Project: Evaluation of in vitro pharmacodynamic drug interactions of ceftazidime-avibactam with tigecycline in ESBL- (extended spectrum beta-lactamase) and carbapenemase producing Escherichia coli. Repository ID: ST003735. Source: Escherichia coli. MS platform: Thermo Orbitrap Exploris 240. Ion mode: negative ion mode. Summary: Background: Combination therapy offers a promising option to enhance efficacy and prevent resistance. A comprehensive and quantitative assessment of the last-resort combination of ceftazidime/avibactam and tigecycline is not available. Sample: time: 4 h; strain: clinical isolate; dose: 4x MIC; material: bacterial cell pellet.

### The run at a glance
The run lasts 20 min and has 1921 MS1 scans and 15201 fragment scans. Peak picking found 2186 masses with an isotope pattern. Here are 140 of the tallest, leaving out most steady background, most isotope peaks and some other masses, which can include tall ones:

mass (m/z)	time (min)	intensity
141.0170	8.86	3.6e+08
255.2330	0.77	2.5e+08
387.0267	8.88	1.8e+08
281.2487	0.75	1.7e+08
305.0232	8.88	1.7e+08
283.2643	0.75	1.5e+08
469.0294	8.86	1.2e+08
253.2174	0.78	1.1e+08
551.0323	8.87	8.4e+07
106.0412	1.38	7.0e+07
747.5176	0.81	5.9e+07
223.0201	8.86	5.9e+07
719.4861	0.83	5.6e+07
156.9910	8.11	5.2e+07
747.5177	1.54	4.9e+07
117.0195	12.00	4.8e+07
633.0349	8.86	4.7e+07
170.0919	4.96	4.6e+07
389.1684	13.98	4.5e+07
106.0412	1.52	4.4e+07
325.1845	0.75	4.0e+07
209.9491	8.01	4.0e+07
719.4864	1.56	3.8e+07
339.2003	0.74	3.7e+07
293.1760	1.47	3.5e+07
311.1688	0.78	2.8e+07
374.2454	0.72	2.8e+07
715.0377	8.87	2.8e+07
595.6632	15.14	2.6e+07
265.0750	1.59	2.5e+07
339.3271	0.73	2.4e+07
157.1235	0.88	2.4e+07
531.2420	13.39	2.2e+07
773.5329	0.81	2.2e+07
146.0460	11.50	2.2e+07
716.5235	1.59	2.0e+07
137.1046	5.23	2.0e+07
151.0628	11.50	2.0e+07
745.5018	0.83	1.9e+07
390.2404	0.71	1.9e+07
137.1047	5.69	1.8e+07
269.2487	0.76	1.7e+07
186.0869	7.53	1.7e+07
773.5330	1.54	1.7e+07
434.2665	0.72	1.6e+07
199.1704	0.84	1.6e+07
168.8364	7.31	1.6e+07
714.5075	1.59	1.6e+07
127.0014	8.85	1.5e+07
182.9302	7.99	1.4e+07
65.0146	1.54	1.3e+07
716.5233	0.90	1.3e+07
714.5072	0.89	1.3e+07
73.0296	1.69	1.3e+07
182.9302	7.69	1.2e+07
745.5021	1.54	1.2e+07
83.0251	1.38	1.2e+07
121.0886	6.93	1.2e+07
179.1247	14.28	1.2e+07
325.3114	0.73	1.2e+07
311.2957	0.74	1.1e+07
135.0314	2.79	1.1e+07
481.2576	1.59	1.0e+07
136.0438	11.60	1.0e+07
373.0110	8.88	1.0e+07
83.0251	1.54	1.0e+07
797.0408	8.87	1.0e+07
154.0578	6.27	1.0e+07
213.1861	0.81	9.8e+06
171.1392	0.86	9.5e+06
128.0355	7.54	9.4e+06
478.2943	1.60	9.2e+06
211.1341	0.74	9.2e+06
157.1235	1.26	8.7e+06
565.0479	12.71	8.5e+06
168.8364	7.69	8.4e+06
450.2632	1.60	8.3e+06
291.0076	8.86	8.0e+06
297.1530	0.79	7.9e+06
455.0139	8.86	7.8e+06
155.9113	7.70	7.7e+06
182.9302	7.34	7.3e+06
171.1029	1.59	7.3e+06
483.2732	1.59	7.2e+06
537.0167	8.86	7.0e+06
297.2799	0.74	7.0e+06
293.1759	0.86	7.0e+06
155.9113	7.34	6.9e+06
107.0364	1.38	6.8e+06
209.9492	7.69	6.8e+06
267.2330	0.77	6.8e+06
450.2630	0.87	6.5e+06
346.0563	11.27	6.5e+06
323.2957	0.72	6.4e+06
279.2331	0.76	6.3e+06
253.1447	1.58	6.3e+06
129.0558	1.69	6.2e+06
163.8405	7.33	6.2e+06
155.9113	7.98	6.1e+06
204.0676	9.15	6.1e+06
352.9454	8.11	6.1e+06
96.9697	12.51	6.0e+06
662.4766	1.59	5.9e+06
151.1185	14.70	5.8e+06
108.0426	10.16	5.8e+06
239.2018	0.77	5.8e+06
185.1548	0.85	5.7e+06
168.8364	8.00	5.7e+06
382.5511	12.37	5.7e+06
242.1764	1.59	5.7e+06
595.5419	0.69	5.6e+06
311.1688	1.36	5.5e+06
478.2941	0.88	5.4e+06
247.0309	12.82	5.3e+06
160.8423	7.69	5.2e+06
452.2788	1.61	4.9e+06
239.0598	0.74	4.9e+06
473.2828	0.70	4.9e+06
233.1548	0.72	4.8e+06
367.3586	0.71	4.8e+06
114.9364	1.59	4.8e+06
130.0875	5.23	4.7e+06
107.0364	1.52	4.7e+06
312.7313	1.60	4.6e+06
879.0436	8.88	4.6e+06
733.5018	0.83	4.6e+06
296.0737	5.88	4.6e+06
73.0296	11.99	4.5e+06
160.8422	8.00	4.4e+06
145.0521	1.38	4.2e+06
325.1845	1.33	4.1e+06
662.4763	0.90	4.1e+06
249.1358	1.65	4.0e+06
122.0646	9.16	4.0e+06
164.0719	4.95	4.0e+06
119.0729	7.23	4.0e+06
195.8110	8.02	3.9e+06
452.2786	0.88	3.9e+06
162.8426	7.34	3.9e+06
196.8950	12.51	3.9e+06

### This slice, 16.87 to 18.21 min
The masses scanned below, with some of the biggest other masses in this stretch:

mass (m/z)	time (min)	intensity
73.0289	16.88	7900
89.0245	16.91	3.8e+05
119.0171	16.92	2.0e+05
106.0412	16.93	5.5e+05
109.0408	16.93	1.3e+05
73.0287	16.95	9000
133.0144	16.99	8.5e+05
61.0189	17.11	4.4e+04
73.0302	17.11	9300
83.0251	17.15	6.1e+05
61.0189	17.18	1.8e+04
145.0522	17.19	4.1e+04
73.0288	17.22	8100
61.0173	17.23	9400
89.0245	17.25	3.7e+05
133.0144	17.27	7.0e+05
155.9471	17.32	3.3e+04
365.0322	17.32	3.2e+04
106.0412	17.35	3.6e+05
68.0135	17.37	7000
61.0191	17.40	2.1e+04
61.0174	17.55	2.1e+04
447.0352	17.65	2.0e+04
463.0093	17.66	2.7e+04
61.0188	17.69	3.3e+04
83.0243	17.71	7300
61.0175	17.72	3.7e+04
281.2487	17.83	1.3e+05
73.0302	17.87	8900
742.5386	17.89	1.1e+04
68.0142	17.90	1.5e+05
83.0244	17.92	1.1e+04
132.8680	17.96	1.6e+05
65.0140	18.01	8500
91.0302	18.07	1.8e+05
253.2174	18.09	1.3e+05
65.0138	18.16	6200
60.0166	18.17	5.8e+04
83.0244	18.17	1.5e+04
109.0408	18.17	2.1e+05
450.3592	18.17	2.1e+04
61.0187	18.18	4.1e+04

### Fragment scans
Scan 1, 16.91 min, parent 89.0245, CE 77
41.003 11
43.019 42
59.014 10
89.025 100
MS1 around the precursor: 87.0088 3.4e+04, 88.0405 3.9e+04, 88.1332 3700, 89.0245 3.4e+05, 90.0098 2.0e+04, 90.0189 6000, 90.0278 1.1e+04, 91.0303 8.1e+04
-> Ion formula C3H5O3-; adduct and structure open. (p = 1.00).
Peak assignments: 89.025 C3H5O3- (precursor); 59.014 C2H3O2- loss of CH2O; 43.019 C2H3O- loss of CH2O2; 41.003 C2HO- loss of CH4O2

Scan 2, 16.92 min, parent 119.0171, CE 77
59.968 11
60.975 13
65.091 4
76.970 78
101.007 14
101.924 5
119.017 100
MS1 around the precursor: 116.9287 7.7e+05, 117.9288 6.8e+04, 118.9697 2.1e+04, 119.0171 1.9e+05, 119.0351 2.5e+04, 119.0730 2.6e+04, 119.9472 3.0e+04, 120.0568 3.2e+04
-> Tentative composition C4H7O2S-. (p = 0.51).
Peak assignments: 119.017 C4H7O2S- (precursor); 101.007 C4H5OS- loss of H2O; 76.970 CHO2S- loss of C3H6; 60.975 CHOS- loss of C3H6O

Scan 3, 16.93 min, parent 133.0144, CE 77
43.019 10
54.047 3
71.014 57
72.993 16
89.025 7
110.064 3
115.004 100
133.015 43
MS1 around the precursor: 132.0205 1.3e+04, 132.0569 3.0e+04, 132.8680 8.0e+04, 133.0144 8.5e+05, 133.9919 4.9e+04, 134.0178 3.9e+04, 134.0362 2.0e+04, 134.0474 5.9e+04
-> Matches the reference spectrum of Malic acid. Formula C4H6O5, ion [M-H]-, structure O=C(O)CC(O)C(=O)O.
Peak assignments: 133.015 C4H5O5- (precursor); 115.004 C4H3O4- loss of H2O; 89.025 C3H5O3- loss of CO2; 72.993 C2HO3- loss of C2H4O2; 71.014 C3H3O2- loss of CH2O3; 43.019 C2H3O- loss of C2H2O4

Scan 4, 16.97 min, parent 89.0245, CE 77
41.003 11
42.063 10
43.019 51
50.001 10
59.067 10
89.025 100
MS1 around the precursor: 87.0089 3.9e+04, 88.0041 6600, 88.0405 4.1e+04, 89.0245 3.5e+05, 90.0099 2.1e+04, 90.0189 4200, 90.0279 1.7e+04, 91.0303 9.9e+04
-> Ion formula C3H5O3-; adduct and structure open. (p = 1.00).
Peak assignments: 89.025 C3H5O3- (precursor); 43.019 C2H3O- loss of CH2O2; 41.003 C2HO- loss of CH4O2

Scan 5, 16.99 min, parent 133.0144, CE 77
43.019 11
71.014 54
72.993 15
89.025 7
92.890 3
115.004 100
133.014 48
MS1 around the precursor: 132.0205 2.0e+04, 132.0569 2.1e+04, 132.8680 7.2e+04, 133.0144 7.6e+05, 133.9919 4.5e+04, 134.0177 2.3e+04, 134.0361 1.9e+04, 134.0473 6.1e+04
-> Malic acid, C4H6O5, [M-H]-, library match (level 2). SMILES O=C(O)CC(O)C(=O)O.
Peak assignments: 133.014 C4H5O5- (precursor); 115.004 C4H3O4- loss of H2O; 89.025 C3H5O3- loss of CO2; 72.993 C2HO3- loss of C2H4O2; 71.014 C3H3O2- loss of CH2O3; 43.019 C2H3O- loss of C2H2O4

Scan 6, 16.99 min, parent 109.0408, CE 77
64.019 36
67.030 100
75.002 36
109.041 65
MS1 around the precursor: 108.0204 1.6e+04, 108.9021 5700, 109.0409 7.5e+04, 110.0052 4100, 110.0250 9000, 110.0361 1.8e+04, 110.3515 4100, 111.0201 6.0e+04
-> C5H5N2O-; most likely C5H6N2O as [M-H]-. No structure assigned. (p = 0.98).
Possible structures for C5H6N2O [M-H]- (probability): 1-Acetylimidazole, CC(=O)n1ccnc1 (0.36); 2-amino-3H-pyridin-4-one, NC1=NC=CC(=O)C1 (0.04); none of these (0.60)
Peak assignments: 109.041 C5H5N2O- (precursor); 67.030 C3H3N2- loss of C2H2O; 64.019 C4H2N- loss of CH3NO

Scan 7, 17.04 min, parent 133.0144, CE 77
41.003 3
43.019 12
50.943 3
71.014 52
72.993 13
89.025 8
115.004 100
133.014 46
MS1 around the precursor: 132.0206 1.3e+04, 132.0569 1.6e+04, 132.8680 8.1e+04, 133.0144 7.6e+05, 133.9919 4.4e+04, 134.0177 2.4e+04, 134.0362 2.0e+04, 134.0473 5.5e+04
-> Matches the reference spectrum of Malic acid. Formula C4H6O5, ion [M-H]-, structure O=C(O)CC(O)C(=O)O.
Peak assignments: 133.014 C4H5O5- (precursor); 115.004 C4H3O4- loss of H2O; 89.025 C3H5O3- loss of CO2; 72.993 C2HO3- loss of C2H4O2; 71.014 C3H3O2- loss of CH2O3; 43.019 C2H3O- loss of C2H2O4; 41.003 C2HO- loss of C2H4O4

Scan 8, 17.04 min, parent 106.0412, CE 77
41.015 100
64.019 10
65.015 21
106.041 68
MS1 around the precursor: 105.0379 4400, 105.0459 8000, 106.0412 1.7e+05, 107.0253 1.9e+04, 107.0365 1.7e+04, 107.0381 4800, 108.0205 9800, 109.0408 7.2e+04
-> C5H4N3-; most likely C5H5N3 as [M-H]-. No structure assigned. (p = 0.90).
Possible structures for C5H5N3 [M-H]- (probability): 5-ethynyl-1H-imidazol-2-amine, C#Cc1cnc(N)[nH]1 (0.10); CC(CC#N)=NC#N (in silico) (0.04); none of these (0.86)
Peak assignments: 106.041 C5H4N3- (precursor); 65.015 C3HN2- loss of C2H3N; 64.019 C4H2N- loss of CH2N2

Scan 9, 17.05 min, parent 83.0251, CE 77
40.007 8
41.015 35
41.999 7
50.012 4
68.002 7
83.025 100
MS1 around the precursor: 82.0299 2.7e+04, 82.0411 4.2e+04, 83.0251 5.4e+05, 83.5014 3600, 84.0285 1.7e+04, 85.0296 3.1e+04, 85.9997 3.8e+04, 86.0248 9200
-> C3H3N2O-; most likely C3H4N2O as [M-H]-. No structure assigned. (p = 0.97).
Possible structures for C3H4N2O [M-H]- (probability): N-cyanoacetamide, CC(=O)NC#N (0.43); none of these (0.57)
Peak assignments: 83.025 C3H3N2O- (precursor); 68.002 C2N2O-•; 41.999 CNO- loss of C2H3N

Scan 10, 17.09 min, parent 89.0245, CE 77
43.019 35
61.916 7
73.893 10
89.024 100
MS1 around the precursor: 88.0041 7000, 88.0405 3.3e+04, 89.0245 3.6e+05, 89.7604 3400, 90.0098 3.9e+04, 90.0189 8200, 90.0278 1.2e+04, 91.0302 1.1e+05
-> Ion formula C3H5O3-; adduct and structure open. (p = 1.00).
Peak assignments: 89.024 C3H5O3- (precursor); 43.019 C2H3O- loss of CH2O2

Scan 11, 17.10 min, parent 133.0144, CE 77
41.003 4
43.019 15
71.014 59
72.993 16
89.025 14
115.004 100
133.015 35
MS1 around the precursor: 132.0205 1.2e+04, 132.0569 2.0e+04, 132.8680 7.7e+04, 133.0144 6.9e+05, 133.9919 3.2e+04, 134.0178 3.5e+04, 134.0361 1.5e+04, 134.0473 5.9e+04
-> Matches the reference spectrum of Malic acid. Formula C4H6O5, ion [M-H]-, structure O=C(O)CC(O)C(=O)O.
Peak assignments: 133.015 C4H5O5- (precursor); 115.004 C4H3O4- loss of H2O; 89.025 C3H5O3- loss of CO2; 72.993 C2HO3- loss of C2H4O2; 71.014 C3H3O2- loss of CH2O3; 43.019 C2H3O- loss of C2H2O4; 41.003 C2HO- loss of C2H4O4

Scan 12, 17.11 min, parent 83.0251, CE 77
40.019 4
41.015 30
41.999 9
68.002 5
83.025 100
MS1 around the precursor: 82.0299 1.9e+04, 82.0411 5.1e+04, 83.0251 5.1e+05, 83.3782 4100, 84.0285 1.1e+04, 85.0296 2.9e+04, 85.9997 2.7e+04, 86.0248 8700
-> C3H3N2O-; most likely C3H4N2O as [M-H]-. No structure assigned. (p = 0.98).
Possible structures for C3H4N2O [M-H]- (probability): N-cyanoacetamide, CC(=O)NC#N (0.31); none of these (0.69)
Peak assignments: 83.025 C3H3N2O- (precursor); 68.002 C2N2O-•; 41.999 CNO- loss of C2H3N; 40.019 C2H2N- loss of HNCO

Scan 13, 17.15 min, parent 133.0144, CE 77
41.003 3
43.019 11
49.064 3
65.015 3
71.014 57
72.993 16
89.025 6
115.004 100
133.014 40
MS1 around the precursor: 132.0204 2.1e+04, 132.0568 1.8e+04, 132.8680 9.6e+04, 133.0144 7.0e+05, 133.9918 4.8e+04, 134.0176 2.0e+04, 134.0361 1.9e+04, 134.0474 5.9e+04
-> Level 2: Malic acid | C4H6O5 | [M-H]- | OC(=O)C(O)CC(=O)O.
Peak assignments: 133.014 C4H5O5- (precursor); 115.004 C4H3O4- loss of H2O; 89.025 C3H5O3- loss of CO2; 72.993 C2HO3- loss of C2H4O2; 71.014 C3H3O2- loss of CH2O3; 43.019 C2H3O- loss of C2H2O4; 41.003 C2HO- loss of C2H4O4

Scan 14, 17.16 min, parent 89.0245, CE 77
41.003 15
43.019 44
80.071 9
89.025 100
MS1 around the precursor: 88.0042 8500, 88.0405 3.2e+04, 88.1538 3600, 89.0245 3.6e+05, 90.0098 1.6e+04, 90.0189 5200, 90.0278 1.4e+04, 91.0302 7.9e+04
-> Ion formula C3H5O3-; adduct and structure open. (p = 1.00).
Peak assignments: 89.025 C3H5O3- (precursor); 43.019 C2H3O- loss of CH2O2; 41.003 C2HO- loss of CH4O2

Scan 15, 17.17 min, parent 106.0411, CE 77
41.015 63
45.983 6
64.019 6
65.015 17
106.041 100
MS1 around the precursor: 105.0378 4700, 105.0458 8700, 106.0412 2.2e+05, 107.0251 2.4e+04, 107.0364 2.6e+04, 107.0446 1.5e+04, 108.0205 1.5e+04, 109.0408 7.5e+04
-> C5H4N3-; most likely C5H5N3 as [M-H]-. No structure assigned. (p = 0.90).
Possible structures for C5H5N3 [M-H]- (probability): 5-ethynyl-1H-imidazol-2-amine, C#Cc1cnc(N)[nH]1 (0.10); CC(CC#N)=NC#N (in silico) (0.04); none of these (0.86)
Peak assignments: 106.041 C5H4N3- (precursor); 65.015 C3HN2- loss of C2H3N; 64.019 C4H2N- loss of CH2N2

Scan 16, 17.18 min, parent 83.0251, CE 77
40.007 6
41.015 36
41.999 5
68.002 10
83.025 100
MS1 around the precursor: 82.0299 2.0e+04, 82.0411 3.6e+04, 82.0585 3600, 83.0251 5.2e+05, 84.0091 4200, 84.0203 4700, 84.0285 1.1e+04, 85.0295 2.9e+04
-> C3H3N2O-; most likely C3H4N2O as [M-H]-. No structure assigned. (p = 0.98).
Possible structures for C3H4N2O [M-H]- (probability): N-cyanoacetamide, CC(=O)NC#N (0.43); none of these (0.57)
Peak assignments: 83.025 C3H3N2O- (precursor); 68.002 C2N2O-•; 41.999 CNO- loss of C2H3N

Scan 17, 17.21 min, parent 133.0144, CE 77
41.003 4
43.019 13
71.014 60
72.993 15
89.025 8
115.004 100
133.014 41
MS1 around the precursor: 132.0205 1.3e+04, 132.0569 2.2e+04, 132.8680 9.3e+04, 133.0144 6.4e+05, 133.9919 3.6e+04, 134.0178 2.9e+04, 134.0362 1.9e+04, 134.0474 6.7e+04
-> [M-H]- of Malic acid (C4H6O5); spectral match. O=C(O)CC(O)C(=O)O.
Peak assignments: 133.014 C4H5O5- (precursor); 115.004 C4H3O4- loss of H2O; 89.025 C3H5O3- loss of CO2; 72.993 C2HO3- loss of C2H4O2; 71.014 C3H3O2- loss of CH2O3; 43.019 C2H3O- loss of C2H2O4; 41.003 C2HO- loss of C2H4O4

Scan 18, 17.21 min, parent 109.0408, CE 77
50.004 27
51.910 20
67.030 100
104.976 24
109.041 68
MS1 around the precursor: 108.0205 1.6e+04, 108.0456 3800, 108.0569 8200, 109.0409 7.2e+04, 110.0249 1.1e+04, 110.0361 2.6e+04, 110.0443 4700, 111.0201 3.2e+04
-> C5H5N2O-; most likely C5H6N2O as [M-H]-. No structure assigned. (p = 0.98).
Possible structures for C5H6N2O [M-H]- (probability): 1-Acetylimidazole, CC(=O)n1ccnc1 (0.32); 1-imidazol-1-ylethenol, C=C(O)n1ccnc1 (0.04); N-[(Z)-2-cyanoethenyl]acetamide, CC(=O)NC=CC#N (0.03); none of these (0.61)
Peak assignments: 109.041 C5H5N2O- (precursor); 67.030 C3H3N2- loss of C2H2O; 50.004 C3N- loss of C2H5NO

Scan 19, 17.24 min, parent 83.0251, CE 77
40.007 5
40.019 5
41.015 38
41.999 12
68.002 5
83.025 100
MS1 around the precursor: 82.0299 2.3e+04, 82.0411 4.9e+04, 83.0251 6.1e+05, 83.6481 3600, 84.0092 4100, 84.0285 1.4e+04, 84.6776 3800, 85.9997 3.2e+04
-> C3H3N2O-; most likely C3H4N2O as [M-H]-. No structure assigned. (p = 0.96).
Possible structures for C3H4N2O [M-H]- (probability): N-cyanoacetamide, CC(=O)NC#N (0.43); none of these (0.57)
Peak assignments: 83.025 C3H3N2O- (precursor); 68.002 C2N2O-•; 41.999 CNO- loss of C2H3N; 40.019 C2H2N- loss of HNCO

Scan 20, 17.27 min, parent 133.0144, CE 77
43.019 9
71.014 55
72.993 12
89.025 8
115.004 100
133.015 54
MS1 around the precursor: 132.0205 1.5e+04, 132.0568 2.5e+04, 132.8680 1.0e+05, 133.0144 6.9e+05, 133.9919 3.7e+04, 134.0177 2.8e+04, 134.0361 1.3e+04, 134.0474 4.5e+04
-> [M-H]- of Malic acid (C4H6O5); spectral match. C(=O)(O)C(O)CC(=O)O.
Peak assignments: 133.015 C4H5O5- (precursor); 115.004 C4H3O4- loss of H2O; 89.025 C3H5O3- loss of CO2; 72.993 C2HO3- loss of C2H4O2; 71.014 C3H3O2- loss of CH2O3; 43.019 C2H3O- loss of C2H2O4

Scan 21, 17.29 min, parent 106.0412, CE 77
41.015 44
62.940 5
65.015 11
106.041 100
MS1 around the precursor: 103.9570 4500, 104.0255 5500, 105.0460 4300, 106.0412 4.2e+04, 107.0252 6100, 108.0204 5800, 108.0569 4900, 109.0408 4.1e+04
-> C5H4N3-; most likely C5H5N3 as [M-H]-. No structure assigned. (p = 0.90).
Peak assignments: 106.041 C5H4N3- (precursor); 65.015 C3HN2- loss of C2H3N

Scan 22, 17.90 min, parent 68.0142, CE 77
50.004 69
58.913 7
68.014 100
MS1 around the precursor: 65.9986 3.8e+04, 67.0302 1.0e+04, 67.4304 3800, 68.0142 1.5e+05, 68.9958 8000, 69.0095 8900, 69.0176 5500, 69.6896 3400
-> C3H2NO-; most likely C3H3NO as [M-H]-. No structure assigned. A better scan would help confirm this. (p = 0.85).
Peak assignments: 68.014 C3H2NO- (precursor); 50.004 C3N- loss of H2O

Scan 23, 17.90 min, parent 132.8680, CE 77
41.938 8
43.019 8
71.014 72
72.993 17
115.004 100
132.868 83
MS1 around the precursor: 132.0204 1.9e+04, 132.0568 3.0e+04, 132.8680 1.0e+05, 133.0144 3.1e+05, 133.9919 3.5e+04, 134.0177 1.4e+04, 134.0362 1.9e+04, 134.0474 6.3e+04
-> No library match. No confident formula. The spectrum may be mixed.

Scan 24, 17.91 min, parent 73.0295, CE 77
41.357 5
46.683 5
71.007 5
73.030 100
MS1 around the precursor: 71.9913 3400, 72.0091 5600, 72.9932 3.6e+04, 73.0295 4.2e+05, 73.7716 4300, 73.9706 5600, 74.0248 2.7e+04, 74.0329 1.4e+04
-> Ion formula C3H5O2-; adduct and structure open. A better scan would help confirm this.

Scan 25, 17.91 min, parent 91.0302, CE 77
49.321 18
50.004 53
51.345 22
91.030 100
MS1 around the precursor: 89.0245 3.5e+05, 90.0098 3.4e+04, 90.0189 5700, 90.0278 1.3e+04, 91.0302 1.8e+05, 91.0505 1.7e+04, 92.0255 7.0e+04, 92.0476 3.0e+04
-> C5H3N2-; most likely C5H4N2 as [M-H]-. No structure assigned. A better scan would help confirm this. (p = 0.82).
Possible structures for C5H4N2 [M-H]- (probability): Pyrrole-2-carbonitrile, N#Cc1ccc[nH]1 (0.33); 1H-pyrrole-3-carbonitrile, N#Cc1cc[nH]c1 (0.05); none of these (0.62)
Peak assignments: 91.030 C5H3N2- (precursor); 50.004 C3N- loss of C2H3N

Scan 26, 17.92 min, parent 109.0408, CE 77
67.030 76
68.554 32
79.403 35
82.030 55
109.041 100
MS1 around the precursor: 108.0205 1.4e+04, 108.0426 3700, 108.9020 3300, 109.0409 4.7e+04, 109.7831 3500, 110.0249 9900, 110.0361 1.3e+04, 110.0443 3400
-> C5H5N2O-; most likely C5H6N2O as [M-H]-. No structure assigned. (p = 0.99).
Peak assignments: 109.041 C5H5N2O- (precursor); 82.030 C4H4NO- loss of HCN; 67.030 C3H3N2- loss of C2H2O

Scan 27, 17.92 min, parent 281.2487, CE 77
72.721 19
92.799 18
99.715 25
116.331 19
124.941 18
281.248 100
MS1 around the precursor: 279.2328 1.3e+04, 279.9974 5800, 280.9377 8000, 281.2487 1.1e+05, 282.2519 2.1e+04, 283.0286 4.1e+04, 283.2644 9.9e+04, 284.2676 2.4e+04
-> Ion formula C18H33O2-; adduct and structure open. A better scan would help confirm this.

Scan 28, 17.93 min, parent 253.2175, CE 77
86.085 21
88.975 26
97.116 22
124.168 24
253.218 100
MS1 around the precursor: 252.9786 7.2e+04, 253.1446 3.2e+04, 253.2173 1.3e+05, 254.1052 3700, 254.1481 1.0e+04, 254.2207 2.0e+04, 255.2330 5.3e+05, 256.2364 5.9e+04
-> Ion formula C16H29O2-; adduct and structure open.

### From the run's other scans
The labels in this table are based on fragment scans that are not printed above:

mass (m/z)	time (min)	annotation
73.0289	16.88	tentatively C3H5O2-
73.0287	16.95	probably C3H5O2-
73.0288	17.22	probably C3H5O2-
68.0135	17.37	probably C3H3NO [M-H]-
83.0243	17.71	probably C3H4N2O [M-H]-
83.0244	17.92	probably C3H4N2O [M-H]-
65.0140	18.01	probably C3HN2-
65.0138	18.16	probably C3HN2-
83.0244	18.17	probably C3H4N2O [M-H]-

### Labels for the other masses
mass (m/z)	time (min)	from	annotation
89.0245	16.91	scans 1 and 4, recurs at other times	C3H5O3- (perhaps background, or a peak's tail)
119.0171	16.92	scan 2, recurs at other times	tentatively C4H7O2S- (perhaps background, or a peak's tail)
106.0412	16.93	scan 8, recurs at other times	probably C5H5N3 [M-H]- (perhaps background, or a peak's tail)
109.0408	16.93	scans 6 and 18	probably C5H6N2O [M-H]-
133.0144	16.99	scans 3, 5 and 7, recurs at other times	putatively Malic acid, C4H6O5 [M-H]- (perhaps background, or a peak's tail)
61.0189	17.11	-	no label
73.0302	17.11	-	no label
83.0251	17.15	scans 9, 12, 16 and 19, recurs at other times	probably C3H4N2O [M-H]- (perhaps background, or a peak's tail)
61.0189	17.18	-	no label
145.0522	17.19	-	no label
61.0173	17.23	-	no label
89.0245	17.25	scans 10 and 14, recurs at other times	C3H5O3- (perhaps background, or a peak's tail)
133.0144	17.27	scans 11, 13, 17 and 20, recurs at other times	putatively Malic acid, C4H6O5 [M-H]- (perhaps background, or a peak's tail)
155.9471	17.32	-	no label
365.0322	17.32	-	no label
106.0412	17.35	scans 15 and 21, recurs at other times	probably C5H5N3 [M-H]- (perhaps background, or a peak's tail)
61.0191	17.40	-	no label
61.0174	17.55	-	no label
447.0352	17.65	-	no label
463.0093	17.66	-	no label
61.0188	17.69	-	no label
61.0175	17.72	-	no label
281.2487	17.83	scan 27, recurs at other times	probably C18H33O2- (perhaps background, or a peak's tail)
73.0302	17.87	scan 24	probably C3H5O2-
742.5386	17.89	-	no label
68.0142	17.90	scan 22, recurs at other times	probably C3H3NO [M-H]- (perhaps background, or a peak's tail)
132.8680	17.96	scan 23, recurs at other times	no label (perhaps background, or a peak's tail)
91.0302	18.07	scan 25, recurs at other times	probably C5H4N2 [M-H]- (perhaps background, or a peak's tail)
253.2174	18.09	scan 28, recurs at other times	probably C16H29O2- (perhaps background, or a peak's tail)
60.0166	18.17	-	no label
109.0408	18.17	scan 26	probably C5H6N2O [M-H]-
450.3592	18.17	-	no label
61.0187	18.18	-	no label